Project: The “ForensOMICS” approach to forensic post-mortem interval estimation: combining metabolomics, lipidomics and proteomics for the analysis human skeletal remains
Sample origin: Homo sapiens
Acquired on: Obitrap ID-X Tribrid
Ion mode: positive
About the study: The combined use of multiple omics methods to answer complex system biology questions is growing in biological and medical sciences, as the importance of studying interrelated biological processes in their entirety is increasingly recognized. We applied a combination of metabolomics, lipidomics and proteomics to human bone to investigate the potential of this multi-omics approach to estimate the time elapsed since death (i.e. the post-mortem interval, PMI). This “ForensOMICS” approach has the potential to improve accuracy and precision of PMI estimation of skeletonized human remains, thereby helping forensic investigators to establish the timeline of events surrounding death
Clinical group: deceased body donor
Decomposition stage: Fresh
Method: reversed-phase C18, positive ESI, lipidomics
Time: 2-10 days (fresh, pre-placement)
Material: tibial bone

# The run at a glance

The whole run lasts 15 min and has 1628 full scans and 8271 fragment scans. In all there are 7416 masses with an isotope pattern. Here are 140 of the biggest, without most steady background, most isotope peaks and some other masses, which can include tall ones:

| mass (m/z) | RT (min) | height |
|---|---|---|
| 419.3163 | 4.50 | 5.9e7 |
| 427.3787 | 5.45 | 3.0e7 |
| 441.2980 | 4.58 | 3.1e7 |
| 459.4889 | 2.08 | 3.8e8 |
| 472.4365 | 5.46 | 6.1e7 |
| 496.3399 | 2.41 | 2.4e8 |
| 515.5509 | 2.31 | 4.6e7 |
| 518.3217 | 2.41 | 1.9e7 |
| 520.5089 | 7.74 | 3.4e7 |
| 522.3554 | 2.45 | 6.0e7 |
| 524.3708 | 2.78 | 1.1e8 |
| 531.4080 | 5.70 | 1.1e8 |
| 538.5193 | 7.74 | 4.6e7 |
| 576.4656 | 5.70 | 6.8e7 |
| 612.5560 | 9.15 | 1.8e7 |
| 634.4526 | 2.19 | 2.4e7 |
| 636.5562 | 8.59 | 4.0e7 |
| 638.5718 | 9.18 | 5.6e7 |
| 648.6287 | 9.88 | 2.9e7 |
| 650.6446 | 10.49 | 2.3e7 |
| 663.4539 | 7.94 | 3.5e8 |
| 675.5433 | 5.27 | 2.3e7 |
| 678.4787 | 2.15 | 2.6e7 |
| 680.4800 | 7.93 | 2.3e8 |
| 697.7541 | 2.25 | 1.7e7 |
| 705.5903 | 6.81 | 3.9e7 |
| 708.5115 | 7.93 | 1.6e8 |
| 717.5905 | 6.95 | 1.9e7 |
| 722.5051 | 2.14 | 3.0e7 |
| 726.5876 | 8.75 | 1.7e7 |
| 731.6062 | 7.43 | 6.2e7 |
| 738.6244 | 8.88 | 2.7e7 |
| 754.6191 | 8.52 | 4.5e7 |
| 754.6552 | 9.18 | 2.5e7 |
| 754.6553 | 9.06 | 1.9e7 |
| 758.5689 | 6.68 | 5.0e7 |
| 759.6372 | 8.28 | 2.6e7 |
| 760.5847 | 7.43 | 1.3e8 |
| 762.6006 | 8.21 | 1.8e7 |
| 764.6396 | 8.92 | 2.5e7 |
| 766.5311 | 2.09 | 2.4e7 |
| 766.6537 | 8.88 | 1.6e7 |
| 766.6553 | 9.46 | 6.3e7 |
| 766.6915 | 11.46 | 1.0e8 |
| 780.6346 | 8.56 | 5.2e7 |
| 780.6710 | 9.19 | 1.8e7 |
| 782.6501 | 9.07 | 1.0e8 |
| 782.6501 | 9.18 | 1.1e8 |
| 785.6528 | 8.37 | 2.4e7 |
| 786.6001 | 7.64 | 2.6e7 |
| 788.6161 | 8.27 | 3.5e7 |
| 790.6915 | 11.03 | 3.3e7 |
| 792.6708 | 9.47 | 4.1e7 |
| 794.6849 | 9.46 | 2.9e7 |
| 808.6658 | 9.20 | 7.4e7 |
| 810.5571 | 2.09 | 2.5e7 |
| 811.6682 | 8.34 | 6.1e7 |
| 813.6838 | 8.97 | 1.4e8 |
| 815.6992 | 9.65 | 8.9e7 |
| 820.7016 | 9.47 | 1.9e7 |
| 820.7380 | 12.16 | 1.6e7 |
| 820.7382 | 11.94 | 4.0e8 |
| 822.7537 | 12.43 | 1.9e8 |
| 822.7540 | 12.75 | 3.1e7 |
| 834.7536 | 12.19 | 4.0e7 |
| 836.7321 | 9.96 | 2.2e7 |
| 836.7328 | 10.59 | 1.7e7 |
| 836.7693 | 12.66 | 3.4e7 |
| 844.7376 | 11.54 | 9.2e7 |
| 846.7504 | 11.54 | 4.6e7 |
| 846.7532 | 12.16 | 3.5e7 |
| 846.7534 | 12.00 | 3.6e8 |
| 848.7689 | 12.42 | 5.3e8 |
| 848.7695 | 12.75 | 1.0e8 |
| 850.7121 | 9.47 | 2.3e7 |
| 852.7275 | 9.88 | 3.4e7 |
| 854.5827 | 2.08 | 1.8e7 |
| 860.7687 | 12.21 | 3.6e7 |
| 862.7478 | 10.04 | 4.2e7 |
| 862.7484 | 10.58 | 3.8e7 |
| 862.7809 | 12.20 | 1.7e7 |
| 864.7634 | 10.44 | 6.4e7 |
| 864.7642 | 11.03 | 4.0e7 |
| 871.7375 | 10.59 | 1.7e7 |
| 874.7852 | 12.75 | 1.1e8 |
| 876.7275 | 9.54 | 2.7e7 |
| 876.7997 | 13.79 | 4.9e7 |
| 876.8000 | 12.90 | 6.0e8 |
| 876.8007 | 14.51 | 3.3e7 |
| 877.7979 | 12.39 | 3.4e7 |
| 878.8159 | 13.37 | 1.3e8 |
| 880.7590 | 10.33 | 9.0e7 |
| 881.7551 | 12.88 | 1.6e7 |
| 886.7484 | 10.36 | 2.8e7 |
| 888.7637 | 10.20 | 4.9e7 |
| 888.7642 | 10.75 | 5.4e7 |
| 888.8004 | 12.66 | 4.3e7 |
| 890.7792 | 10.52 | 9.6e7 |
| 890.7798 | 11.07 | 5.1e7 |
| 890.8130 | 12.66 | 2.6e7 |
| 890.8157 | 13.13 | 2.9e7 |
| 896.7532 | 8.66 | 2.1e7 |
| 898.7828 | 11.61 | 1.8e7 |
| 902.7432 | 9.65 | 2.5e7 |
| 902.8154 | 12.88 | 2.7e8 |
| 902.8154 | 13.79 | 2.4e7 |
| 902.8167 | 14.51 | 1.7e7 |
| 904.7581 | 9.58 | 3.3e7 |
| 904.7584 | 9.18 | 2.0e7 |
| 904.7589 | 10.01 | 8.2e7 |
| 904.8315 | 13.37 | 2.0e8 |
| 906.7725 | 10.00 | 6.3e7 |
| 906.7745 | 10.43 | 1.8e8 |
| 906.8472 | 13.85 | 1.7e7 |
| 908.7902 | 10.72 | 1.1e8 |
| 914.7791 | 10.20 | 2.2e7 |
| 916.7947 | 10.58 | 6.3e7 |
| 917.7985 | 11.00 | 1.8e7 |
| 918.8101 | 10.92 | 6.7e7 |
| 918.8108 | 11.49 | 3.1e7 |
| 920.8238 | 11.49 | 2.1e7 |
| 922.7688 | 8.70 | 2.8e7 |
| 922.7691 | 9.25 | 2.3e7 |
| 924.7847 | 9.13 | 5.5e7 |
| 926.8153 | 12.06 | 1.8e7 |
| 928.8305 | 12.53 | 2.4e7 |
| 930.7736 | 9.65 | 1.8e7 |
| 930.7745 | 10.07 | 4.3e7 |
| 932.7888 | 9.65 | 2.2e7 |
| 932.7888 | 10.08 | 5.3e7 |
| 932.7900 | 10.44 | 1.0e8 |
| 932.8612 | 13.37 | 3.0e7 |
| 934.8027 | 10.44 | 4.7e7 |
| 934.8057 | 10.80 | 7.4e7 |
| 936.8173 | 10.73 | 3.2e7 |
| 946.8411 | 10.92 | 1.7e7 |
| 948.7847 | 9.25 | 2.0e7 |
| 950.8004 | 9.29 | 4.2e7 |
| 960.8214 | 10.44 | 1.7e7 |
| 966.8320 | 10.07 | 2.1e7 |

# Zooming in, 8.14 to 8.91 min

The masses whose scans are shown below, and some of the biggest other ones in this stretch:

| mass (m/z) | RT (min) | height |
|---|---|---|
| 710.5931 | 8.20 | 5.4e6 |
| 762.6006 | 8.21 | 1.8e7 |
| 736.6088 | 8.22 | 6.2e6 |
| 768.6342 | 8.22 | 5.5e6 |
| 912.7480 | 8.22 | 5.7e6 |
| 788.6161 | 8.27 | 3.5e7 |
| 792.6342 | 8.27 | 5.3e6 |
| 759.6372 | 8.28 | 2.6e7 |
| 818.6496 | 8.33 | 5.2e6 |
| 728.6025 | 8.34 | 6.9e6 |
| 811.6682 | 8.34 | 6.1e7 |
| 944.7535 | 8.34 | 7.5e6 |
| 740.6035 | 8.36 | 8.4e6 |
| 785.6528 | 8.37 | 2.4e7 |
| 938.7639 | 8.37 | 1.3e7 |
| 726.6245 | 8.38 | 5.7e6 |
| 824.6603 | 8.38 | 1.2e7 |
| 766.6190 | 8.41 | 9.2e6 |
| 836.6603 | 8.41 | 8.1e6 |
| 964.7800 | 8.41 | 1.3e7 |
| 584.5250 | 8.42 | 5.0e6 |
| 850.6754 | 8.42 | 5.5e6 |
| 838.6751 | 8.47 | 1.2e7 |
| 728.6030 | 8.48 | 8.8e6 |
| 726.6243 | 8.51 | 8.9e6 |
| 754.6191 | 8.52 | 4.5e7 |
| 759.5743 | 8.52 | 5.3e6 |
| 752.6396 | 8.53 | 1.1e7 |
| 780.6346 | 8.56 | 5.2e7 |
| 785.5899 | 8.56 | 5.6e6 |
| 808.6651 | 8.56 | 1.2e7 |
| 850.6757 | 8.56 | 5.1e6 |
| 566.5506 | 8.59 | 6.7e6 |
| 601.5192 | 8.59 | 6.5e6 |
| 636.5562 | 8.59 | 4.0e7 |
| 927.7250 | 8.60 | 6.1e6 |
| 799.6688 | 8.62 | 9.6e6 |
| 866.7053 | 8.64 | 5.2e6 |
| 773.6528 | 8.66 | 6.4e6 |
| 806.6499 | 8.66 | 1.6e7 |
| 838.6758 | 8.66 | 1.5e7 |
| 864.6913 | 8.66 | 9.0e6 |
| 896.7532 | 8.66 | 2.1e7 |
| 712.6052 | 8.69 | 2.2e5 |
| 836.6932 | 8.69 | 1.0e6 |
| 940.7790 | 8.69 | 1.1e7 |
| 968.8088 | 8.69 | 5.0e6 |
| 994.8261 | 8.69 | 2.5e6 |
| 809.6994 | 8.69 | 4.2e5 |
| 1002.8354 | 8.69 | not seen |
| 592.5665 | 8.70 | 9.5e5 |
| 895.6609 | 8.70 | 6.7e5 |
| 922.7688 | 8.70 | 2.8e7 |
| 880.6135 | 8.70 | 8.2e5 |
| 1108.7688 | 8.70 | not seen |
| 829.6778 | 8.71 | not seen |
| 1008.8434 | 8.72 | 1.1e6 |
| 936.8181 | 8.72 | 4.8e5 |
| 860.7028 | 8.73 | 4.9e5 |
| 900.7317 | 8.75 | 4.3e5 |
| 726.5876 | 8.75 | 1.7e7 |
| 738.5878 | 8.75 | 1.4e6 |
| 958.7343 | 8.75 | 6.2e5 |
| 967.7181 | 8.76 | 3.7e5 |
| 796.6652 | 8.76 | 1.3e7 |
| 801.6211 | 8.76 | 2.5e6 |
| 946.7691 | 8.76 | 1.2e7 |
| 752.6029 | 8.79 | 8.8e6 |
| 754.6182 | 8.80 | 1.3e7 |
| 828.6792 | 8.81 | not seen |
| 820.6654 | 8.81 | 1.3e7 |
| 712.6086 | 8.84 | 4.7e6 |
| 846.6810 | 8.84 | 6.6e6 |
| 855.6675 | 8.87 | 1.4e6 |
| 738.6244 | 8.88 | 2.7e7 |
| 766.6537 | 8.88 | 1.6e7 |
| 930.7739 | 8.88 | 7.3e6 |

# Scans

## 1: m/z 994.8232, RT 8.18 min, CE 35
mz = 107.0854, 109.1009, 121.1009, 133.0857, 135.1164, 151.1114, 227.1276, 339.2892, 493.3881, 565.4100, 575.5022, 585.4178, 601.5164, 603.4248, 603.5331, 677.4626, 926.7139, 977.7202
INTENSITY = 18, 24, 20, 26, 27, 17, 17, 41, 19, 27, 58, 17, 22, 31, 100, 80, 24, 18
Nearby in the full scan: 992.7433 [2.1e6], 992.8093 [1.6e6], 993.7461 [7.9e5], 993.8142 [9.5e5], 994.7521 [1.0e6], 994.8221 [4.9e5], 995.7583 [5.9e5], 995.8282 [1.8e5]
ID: Fragments with one fitting formula: 151.1114 C10H15O+, 135.1164 C10H15+, 121.1009 C9H13+, 109.1009 C8H13+, 107.0854 C8H11+. No confident formula. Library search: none. The spectrum may be mixed.

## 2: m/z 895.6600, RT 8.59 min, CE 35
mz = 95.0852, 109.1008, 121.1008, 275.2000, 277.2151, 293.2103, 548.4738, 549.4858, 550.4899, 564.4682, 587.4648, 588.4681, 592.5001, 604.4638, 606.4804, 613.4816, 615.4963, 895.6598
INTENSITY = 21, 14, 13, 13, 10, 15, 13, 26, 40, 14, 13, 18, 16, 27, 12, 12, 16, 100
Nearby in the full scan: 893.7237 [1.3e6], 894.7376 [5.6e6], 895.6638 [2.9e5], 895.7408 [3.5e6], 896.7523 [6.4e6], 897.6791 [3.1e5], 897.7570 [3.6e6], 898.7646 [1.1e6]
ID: Fragments with one fitting formula: 121.1008 C9H13+, 109.1008 C8H13+, 95.0852 C7H11+. No confident formula. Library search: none. The spectrum may be mixed.

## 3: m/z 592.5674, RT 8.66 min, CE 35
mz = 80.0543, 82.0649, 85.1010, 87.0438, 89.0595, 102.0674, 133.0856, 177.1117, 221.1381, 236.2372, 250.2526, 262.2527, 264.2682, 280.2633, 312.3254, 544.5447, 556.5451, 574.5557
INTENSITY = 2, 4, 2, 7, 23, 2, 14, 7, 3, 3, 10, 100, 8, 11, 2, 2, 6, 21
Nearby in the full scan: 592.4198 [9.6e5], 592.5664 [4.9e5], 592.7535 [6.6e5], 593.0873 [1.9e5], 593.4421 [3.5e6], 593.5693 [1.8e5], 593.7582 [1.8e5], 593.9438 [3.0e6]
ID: A weak lead: Cer 38:2;O2, C38H73NO3, [M+H]+. Estimated probability 0.69. The spectrum may be mixed.
Peaks:
87.0438: C4H7O2+
250.2526: C17H32N+
262.2527: C18H32N+
264.2682: C18H34N+
280.2633: C18H34NO+
556.5451: C38H70NO+ (2 H2O lost)
574.5557: C38H72NO2+ (H2O lost)

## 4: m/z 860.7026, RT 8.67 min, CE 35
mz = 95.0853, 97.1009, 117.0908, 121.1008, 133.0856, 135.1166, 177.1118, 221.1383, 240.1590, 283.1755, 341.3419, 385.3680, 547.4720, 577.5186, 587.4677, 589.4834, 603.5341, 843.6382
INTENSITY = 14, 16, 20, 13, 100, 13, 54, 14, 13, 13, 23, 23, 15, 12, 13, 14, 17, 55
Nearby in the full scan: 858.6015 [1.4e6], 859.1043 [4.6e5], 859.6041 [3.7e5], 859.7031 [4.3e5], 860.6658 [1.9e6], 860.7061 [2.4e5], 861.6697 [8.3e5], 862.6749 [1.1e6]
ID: Fragments with one fitting formula: 135.1166 C10H15+, 121.1008 C9H13+, 117.0908 C6H13O2+, 97.1009 C7H13+, 95.0853 C7H11+. No confident formula. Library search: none. The spectrum may be mixed.

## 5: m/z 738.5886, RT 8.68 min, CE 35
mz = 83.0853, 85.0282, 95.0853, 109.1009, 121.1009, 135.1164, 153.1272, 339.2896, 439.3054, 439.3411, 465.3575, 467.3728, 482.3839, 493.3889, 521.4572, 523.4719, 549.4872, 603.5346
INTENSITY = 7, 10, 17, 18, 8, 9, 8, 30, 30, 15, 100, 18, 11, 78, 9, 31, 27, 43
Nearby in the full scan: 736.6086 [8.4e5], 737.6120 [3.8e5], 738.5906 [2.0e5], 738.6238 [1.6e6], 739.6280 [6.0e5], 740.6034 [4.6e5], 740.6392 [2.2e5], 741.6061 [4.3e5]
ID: Best ion formula, uncertain: C43H80NO8+. The spectrum may be mixed.
Peaks:
83.0853: C6H11+
85.0282: C4H5O2+
95.0853: C7H11+
109.1009: C8H13+
121.1009: C9H13+
135.1164: C10H15+
153.1272: C10H17O+
339.2896: C21H39O3+
439.3054: C25H43O6+
439.3411: C26H47O5+
465.3575: C28H49O5+
467.3728: C28H51O5+
482.3839: C28H52NO5+
493.3889: C30H53O5+
521.4572: C33H61O4+
523.4719: C33H63O4+
549.4872: C35H65O4+
603.5346: C39H71O4+

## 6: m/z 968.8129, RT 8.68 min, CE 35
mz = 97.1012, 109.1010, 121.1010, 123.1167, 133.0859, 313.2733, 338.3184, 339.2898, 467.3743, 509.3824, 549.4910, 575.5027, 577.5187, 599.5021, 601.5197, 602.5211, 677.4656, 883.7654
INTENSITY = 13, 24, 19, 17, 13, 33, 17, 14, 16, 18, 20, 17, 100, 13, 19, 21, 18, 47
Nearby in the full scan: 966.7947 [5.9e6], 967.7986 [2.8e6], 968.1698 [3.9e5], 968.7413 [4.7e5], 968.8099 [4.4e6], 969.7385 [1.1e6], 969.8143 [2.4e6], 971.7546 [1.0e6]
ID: Fragments with one fitting formula: 123.1167 C9H15+, 121.1010 C9H13+, 109.1010 C8H13+, 97.1012 C7H13+. No confident formula. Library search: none.

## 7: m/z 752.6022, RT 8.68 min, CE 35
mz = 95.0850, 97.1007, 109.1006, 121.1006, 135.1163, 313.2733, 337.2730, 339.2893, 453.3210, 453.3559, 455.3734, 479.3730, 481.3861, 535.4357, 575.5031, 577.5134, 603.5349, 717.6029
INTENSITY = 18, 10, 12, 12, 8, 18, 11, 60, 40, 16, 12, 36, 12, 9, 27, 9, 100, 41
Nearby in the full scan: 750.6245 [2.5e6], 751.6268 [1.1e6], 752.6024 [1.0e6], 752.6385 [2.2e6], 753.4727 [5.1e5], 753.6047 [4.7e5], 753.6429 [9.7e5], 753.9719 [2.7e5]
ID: Best ion formula, uncertain: C44H82NO8+. The spectrum may be mixed.
Peaks:
95.0850: C7H11+
97.1007: C7H13+
109.1006: C8H13+
121.1006: C9H13+
135.1163: C10H15+
313.2733: C19H37O3+
337.2730: C21H37O3+
339.2893: C21H39O3+
453.3210: C26H45O6+
453.3559: C27H49O5+
455.3734: C27H51O5+
479.3730: C29H51O5+
481.3861: C29H53O5+
535.4357: C33H59O5+
575.5031: C37H67O4+
603.5349: C39H71O4+

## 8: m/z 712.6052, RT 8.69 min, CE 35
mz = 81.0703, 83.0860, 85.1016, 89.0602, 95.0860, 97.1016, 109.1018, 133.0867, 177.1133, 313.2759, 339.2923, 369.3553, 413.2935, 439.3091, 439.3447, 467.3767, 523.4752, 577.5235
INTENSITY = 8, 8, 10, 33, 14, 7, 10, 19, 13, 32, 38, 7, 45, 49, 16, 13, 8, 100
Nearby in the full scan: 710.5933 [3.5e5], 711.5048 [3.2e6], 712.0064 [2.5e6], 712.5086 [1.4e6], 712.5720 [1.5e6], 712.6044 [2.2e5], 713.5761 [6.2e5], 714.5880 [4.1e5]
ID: Best ion formula, uncertain: C42H82NO7+. The spectrum may be mixed.

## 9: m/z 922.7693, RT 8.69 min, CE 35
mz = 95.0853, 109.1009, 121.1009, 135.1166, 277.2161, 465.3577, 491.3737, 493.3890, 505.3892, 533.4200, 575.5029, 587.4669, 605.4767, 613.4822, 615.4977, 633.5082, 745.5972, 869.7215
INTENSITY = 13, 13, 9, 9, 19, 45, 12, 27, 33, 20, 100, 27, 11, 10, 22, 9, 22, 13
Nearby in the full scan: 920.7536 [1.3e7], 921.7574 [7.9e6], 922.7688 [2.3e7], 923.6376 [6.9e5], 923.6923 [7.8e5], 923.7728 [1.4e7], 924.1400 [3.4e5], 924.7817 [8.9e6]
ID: Best ion formula, uncertain: C55H104NO9+. The call may need more than this one scan. Estimated probability 0.60.
Peaks:
95.0853: C7H11+
109.1009: C8H13+
121.1009: C9H13+
135.1166: C10H15+
277.2161: C18H29O2+
465.3577: C28H49O5+
491.3737: C30H51O5+
493.3890: C30H53O5+
505.3892: C31H53O5+
533.4200: C33H57O5+
575.5029: C37H67O4+
605.4767: C37H65O6+
633.5082: C39H69O6+
869.7215: C55H97O7+ (2 H2O + NH3 lost)

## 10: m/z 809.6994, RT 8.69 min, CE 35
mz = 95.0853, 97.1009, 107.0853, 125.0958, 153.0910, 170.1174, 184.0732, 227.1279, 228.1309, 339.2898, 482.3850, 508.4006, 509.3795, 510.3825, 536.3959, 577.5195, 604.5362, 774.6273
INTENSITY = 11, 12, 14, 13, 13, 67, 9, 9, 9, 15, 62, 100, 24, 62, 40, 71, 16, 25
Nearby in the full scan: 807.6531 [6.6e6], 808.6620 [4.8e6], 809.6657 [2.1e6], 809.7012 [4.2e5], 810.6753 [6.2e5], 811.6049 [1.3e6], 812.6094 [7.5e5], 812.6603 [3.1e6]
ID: Fragments with one fitting formula: 170.1174 C9H16NO2+, 153.0910 C9H13O2+, 125.0958 C8H13O+, 107.0853 C8H11+, 97.1009 C7H13+, 95.0853 C7H11+. No confident formula. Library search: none. The spectrum may be mixed.

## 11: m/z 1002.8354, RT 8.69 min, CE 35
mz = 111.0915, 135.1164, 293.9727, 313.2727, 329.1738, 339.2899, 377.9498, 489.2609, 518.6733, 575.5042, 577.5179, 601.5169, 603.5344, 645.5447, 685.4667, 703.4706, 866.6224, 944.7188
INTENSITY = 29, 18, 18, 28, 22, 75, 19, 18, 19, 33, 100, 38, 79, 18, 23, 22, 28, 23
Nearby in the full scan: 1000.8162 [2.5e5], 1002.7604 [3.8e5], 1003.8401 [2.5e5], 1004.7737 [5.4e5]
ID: Fragments with one fitting formula: 135.1164 C10H15+, 111.0915 C6H11N2+. No confident formula. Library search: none.

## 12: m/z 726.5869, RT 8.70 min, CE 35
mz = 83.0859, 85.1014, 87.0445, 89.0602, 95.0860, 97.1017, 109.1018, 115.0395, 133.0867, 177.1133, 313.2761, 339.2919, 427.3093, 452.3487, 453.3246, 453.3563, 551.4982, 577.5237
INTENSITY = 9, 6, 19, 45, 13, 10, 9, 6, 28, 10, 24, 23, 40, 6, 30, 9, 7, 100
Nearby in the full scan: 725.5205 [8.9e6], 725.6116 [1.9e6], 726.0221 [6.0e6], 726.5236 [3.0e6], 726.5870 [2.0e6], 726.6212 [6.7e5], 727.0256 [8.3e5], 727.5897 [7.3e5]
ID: The ion is C42H80NO8+. The spectrum may be mixed.

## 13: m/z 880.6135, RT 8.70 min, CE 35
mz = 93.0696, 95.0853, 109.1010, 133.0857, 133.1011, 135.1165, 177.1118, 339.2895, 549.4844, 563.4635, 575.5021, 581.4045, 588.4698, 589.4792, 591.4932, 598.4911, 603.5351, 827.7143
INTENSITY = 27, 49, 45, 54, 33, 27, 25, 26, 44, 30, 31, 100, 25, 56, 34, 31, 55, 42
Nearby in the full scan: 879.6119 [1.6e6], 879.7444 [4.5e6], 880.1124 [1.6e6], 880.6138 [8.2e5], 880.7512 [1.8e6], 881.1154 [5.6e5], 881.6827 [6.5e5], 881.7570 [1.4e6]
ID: Fragments with one fitting formula: 135.1165 C10H15+, 109.1010 C8H13+, 95.0853 C7H11+, 93.0696 C7H9+. No confident formula. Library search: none. The spectrum may be mixed.

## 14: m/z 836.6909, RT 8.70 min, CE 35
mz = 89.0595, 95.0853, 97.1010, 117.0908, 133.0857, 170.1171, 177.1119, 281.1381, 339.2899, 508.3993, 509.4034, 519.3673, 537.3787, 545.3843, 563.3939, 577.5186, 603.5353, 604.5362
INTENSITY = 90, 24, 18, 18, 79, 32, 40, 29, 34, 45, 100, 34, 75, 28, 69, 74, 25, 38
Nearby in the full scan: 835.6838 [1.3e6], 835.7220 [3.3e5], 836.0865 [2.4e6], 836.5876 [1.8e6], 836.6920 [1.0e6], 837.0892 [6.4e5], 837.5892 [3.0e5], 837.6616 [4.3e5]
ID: Fragments with one fitting formula: 170.1171 C9H16NO2+, 117.0908 C6H13O2+, 97.1010 C7H13+, 95.0853 C7H11+, 89.0595 C4H9O2+. No confident formula. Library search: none. The spectrum may be mixed.

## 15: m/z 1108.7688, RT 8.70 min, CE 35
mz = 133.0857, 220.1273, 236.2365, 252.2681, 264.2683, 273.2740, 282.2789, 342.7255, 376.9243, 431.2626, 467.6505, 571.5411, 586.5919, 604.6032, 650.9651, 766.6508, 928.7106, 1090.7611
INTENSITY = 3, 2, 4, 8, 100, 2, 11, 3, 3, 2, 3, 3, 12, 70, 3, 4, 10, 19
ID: Ion C58H110NO18+, likely [M+H]+ of C58H109NO18; structure open. Estimated probability 0.98.
Peaks:
236.2365: C16H30N+
252.2681: C17H34N+
264.2683: C18H34N+
282.2789: C18H36NO+
766.6508: C46H88NO7+
1090.7611: C58H108NO17+ (H2O lost)
Candidates for C58H109NO18 [M+H]+, with the chance of each:
CCCCCCCCCCCCCC=CC(O)C(COC1OC(CO)C(OC2OC(CO)C(OC3OC(CO)C(O)C(O)C3O)C(O)C2O)C(O)C1O)NC(=O)CCCCCCCCCCCCCCCCCCCCC 0.29
CCCCCCCCCCCCCC=CC(O)C(COC1OC(COC2OC(CO)C(OC3OC(CO)C(O)C(O)C3O)C(O)C2O)C(O)C(O)C1O)NC(=O)CCCCCCCCCCCCCCCCCCCCC 0.10
iGb3Cer d18:1/22:0, CCCCCCCCCCCCCC=CC(O)C(COC1OC(CO)C(OC2OC(CO)C(O)C(OC3OC(CO)C(O)C(O)C3O)C2O)C(O)C1O)NC(=O)CCCCCCCCCCCCCCCCCCCCC 0.06
none of these 0.55

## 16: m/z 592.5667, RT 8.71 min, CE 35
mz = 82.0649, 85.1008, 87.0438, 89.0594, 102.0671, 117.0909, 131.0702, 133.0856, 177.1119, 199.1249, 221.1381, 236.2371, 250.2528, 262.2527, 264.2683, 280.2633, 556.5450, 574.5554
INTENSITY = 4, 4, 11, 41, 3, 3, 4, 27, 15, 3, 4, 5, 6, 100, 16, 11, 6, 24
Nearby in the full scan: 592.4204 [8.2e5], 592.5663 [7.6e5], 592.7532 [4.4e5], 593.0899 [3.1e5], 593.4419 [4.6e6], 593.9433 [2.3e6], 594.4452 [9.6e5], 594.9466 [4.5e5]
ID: A weak lead: Cer 38:2;O2, C38H73NO3, [M+H]+. Estimated probability 0.69. The spectrum may be mixed.
Peaks:
82.0649: C5H8N+
85.1008: C6H13+
87.0438: C4H7O2+
236.2371: C16H30N+
250.2528: C17H32N+
262.2527: C18H32N+
264.2683: C18H34N+
280.2633: C18H34NO+
556.5450: C38H70NO+ (2 H2O lost)
574.5554: C38H72NO2+ (H2O lost)

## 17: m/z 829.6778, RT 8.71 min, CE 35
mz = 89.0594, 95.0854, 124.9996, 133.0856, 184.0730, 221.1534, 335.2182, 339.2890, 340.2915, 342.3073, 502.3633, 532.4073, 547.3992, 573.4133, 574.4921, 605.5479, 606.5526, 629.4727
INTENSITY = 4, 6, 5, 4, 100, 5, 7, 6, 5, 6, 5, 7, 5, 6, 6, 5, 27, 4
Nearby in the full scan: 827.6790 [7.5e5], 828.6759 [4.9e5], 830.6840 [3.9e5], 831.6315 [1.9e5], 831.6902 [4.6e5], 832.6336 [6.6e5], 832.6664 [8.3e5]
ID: Likely the lipid SM 42:2;O3 (C47H93N2O7P, [M+H]+). Estimated probability 0.76.
Peaks:
95.0854: C7H11+
124.9996: C2H6O4P+
184.0730: C5H15NO4P+
221.1534: C14H21O2+
339.2890: C21H39O3+
502.3633: C27H53NO5P+
605.5479: C39H73O4+

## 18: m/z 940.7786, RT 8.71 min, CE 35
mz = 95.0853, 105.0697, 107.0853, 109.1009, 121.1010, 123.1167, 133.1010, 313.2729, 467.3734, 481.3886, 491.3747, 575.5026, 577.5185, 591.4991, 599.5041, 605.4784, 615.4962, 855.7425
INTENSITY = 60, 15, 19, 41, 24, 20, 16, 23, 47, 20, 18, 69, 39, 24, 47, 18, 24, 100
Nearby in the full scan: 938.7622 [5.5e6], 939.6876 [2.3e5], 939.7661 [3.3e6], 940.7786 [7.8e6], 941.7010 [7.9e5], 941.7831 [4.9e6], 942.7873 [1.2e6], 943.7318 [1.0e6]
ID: Best ion formula, uncertain: C55H106NO10+. This ion alone may not settle the call. Estimated probability 0.52.
Peaks:
95.0853: C7H11+
105.0697: C8H9+
107.0853: C8H11+
109.1009: C8H13+
121.1010: C9H13+
123.1167: C9H15+
313.2729: C19H37O3+
467.3734: C28H51O5+
481.3886: C29H53O5+
491.3747: C33H49NO2+•
575.5026: C37H67O4+
577.5185: C37H69O4+
591.4991: C37H67O5+

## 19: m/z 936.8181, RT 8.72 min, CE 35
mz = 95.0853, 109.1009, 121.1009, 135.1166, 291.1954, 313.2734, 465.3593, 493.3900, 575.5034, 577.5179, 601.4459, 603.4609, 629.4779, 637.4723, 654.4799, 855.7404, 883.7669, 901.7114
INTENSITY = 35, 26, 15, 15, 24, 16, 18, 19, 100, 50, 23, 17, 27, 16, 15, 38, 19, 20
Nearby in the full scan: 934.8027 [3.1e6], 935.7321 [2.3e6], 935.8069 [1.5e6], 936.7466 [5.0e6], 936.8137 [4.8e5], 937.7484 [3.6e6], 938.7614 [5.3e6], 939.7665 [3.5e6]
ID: Ion C57H110NO8+, likely [M+NH4]+ of C57H106O8; structure open. A better scan would help confirm this. Estimated probability 0.72. The spectrum may be mixed.
Peaks:
95.0853: C7H11+
109.1009: C8H13+
121.1009: C9H13+
135.1166: C10H15+
291.1954: C18H27O3+
313.2734: C19H37O3+
465.3593: C31H47NO2+•
493.3900: C33H51NO2+•
575.5034: C37H67O4+
577.5179: C37H69O4+
855.7404: C55H99O6+

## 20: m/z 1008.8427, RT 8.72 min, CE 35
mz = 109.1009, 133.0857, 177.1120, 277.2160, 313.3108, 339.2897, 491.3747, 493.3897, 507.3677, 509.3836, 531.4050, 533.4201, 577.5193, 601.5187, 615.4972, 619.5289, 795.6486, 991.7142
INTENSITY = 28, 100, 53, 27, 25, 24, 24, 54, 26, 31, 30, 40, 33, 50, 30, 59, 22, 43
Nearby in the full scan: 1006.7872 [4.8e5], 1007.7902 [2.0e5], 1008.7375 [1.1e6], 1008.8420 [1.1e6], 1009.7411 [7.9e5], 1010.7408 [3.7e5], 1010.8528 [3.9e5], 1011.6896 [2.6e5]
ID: Fragments with one fitting formula: 109.1009 C8H13+. No confident formula. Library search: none. The spectrum may be mixed.

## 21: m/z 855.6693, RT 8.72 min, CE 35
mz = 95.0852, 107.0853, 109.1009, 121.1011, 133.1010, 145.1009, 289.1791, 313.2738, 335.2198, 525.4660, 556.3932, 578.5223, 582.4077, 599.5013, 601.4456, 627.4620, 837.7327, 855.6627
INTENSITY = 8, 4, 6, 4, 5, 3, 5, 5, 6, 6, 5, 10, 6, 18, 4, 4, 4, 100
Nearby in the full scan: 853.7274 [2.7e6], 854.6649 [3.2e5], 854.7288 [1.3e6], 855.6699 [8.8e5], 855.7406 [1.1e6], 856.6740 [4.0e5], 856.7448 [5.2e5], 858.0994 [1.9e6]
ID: Fragments with one fitting formula: 145.1009 C11H13+, 121.1011 C9H13+, 109.1009 C8H13+, 107.0853 C8H11+, 95.0852 C7H11+. No confident formula. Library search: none. The spectrum may be mixed.

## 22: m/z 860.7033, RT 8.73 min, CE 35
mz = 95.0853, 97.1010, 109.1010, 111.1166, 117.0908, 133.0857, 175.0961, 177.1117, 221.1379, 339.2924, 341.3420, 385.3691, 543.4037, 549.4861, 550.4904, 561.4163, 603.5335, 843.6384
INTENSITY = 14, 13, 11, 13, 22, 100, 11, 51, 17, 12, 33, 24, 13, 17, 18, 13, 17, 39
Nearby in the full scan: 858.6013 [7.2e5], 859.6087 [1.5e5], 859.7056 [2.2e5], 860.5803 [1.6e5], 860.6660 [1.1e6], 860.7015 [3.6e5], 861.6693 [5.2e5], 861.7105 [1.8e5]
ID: Fragments with one fitting formula: 117.0908 C6H13O2+, 111.1166 C8H15+, 109.1010 C8H13+, 97.1010 C7H13+, 95.0853 C7H11+. No confident formula. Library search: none. The spectrum may be mixed.

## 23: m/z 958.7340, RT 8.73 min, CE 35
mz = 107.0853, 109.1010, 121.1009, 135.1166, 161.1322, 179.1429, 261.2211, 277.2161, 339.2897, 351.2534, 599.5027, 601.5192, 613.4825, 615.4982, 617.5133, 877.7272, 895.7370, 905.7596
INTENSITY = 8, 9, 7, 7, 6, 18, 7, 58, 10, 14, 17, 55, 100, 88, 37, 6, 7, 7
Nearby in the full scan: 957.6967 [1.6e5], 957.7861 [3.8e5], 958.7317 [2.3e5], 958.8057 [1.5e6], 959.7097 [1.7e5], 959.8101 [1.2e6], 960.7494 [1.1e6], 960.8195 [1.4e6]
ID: Fragments with one fitting formula: 161.1322 C12H17+, 135.1166 C10H15+, 121.1009 C9H13+, 109.1010 C8H13+, 107.0853 C8H11+. No confident formula. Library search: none. The spectrum may be mixed.

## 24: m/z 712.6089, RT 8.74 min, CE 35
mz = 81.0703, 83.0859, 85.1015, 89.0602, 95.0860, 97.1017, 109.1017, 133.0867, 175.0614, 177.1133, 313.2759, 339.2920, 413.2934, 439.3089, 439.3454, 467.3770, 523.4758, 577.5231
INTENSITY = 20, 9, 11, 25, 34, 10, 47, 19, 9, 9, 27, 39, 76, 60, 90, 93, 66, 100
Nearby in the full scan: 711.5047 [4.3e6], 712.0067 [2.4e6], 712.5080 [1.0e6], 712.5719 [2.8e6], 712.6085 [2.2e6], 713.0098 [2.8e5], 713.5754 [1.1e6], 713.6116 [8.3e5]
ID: The ion is C42H82NO7+. The spectrum may be mixed.

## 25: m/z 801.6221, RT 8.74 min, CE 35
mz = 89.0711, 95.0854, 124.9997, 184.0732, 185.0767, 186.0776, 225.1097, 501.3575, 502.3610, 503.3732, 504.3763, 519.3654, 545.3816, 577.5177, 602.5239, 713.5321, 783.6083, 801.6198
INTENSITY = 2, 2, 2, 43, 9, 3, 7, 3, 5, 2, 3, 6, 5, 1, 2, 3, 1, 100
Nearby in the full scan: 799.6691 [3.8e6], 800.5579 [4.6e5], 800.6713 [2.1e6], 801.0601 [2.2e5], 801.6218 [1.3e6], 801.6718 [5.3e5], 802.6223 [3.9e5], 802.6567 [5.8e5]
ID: [M+H]+ of C45H86NO8P; a weak lead is CCCCCC=CCC=CCCCCCCCC(=O)OC(COC(=O)CCCCCCCCCCCCCCCCCCC)COP(=O)(O)OCCN(C)C or something close to it. What was isolated is the M+1 isotope of that ion. Estimated probability 0.52.

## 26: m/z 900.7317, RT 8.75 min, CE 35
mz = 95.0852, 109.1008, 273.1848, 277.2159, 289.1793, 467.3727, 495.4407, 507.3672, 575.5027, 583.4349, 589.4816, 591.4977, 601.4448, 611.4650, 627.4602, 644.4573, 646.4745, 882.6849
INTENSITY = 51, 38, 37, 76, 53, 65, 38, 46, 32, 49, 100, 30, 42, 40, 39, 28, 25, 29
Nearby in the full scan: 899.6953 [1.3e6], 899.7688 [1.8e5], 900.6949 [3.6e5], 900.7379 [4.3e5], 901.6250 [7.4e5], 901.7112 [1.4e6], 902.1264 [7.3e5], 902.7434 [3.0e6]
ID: Fragments with one fitting formula: 109.1008 C8H13+, 95.0852 C7H11+. No confident formula. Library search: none.

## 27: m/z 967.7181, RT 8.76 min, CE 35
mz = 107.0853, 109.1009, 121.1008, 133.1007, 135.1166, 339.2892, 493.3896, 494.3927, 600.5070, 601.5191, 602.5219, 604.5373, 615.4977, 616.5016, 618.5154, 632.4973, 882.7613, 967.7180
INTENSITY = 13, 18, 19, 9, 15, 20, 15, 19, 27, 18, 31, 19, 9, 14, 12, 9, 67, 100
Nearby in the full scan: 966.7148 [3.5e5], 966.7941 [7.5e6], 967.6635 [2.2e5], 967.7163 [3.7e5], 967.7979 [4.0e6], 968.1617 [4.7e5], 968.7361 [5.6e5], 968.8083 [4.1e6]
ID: Fragments with one fitting formula: 135.1166 C10H15+, 121.1008 C9H13+, 109.1009 C8H13+, 107.0853 C8H11+. No confident formula. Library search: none. The spectrum may be mixed.

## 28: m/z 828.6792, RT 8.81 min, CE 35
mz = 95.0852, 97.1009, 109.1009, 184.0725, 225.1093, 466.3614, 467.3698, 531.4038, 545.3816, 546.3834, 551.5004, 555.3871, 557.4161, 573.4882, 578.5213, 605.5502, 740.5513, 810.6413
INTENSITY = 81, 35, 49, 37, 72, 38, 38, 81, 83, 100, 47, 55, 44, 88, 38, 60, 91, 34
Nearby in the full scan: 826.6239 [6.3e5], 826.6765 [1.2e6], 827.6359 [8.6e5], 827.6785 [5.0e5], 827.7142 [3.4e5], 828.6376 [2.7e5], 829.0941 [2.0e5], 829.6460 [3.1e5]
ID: Fragments with one fitting formula: 109.1009 C8H13+, 97.1009 C7H13+, 95.0852 C7H11+. No confident formula. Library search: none.

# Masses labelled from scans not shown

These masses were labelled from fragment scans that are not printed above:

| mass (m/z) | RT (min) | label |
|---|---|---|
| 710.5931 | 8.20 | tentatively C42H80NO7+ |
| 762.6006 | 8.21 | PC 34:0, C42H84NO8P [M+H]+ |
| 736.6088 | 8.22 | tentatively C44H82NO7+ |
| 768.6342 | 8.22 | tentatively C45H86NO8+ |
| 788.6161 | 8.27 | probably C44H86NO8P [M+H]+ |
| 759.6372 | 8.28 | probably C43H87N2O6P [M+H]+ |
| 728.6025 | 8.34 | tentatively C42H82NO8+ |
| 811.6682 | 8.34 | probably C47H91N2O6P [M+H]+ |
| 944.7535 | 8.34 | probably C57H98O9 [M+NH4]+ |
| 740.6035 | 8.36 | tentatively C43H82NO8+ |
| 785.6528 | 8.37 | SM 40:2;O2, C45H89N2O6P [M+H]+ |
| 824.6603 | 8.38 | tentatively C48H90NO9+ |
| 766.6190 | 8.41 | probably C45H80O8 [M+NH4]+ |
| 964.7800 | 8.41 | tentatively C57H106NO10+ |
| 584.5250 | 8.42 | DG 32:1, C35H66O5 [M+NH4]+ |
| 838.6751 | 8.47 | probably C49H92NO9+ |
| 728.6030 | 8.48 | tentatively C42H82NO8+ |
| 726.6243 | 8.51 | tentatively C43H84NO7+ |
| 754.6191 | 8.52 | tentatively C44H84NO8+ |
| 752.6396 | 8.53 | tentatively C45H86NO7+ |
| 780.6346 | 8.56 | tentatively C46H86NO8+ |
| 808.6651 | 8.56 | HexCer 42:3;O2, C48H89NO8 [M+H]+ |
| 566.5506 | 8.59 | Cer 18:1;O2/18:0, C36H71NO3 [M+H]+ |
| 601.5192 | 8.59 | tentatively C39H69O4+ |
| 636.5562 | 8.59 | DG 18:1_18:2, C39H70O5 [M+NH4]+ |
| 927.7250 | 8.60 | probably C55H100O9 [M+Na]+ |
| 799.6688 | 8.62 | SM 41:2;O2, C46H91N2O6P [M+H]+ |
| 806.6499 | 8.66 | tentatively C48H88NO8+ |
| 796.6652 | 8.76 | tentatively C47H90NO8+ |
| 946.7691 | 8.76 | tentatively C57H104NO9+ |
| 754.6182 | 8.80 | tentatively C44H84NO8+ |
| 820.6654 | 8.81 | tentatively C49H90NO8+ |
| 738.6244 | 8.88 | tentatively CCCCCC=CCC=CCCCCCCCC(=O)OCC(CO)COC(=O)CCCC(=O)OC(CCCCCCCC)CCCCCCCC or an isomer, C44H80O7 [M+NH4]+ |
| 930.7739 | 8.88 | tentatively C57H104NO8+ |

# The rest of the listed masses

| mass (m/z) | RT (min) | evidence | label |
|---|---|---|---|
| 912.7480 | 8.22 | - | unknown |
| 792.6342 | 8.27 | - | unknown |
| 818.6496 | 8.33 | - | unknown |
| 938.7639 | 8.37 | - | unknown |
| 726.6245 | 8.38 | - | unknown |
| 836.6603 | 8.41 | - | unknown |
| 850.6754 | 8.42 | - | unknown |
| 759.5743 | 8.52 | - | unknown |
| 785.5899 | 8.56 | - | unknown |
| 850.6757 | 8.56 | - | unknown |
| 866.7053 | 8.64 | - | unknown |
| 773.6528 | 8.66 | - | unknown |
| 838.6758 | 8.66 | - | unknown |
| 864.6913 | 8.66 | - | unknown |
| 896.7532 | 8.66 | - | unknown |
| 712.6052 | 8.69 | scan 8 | tentatively C42H82NO7+ (the spectrum may be mixed) |
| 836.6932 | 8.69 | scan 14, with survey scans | probably an isotope peak of 834.6810 |
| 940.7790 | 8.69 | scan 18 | tentatively C55H106NO10+ |
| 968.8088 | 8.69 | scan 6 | unknown |
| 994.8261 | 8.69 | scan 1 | unknown |
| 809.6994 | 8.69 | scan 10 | unknown |
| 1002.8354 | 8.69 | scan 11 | unknown |
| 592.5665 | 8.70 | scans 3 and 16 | tentatively Cer 38:2;O2, C38H73NO3 [M+H]+ (the spectrum may be mixed) |
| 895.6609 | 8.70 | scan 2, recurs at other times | unknown (perhaps background, or a peak's tail) |
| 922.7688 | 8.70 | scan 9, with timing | probably [M+NH4]+ of the molecule that gives 927.7250 (C55H100O9) |
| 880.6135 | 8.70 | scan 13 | unknown |
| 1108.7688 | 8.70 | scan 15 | probably C58H109NO18 [M+H]+ (not in the survey scan, so doubtful) |
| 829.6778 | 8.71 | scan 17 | likely SM 42:2;O3, C47H93N2O7P [M+H]+ (not in the survey scan, so doubtful) |
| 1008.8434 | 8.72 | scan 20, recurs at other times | unknown (perhaps background, or a peak's tail) |
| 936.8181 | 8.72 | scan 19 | probably C57H106O8 [M+NH4]+ (the spectrum may be mixed) |
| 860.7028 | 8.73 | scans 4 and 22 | unknown |
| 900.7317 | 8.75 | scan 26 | unknown |
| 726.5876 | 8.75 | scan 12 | probably C42H80NO8+ (the spectrum may be mixed) |
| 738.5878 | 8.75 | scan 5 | tentatively C43H80NO8+ (the spectrum may be mixed) |
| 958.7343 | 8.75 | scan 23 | unknown |
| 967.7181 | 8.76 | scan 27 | unknown |
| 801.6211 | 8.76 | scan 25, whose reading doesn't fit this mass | unknown |
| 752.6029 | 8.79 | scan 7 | tentatively C44H82NO8+ (the spectrum may be mixed) |
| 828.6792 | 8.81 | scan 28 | unknown |
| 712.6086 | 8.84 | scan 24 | probably C42H82NO7+ (the spectrum may be mixed) |
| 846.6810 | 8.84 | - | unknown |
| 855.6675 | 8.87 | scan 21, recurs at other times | unknown (perhaps background, or a peak's tail) |
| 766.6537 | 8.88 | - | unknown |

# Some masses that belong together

- At 8.60 min, 2 masses probably come from one molecule, C55H100O9: 927.7250 [M+Na]+ and 922.7688 [M+NH4]+.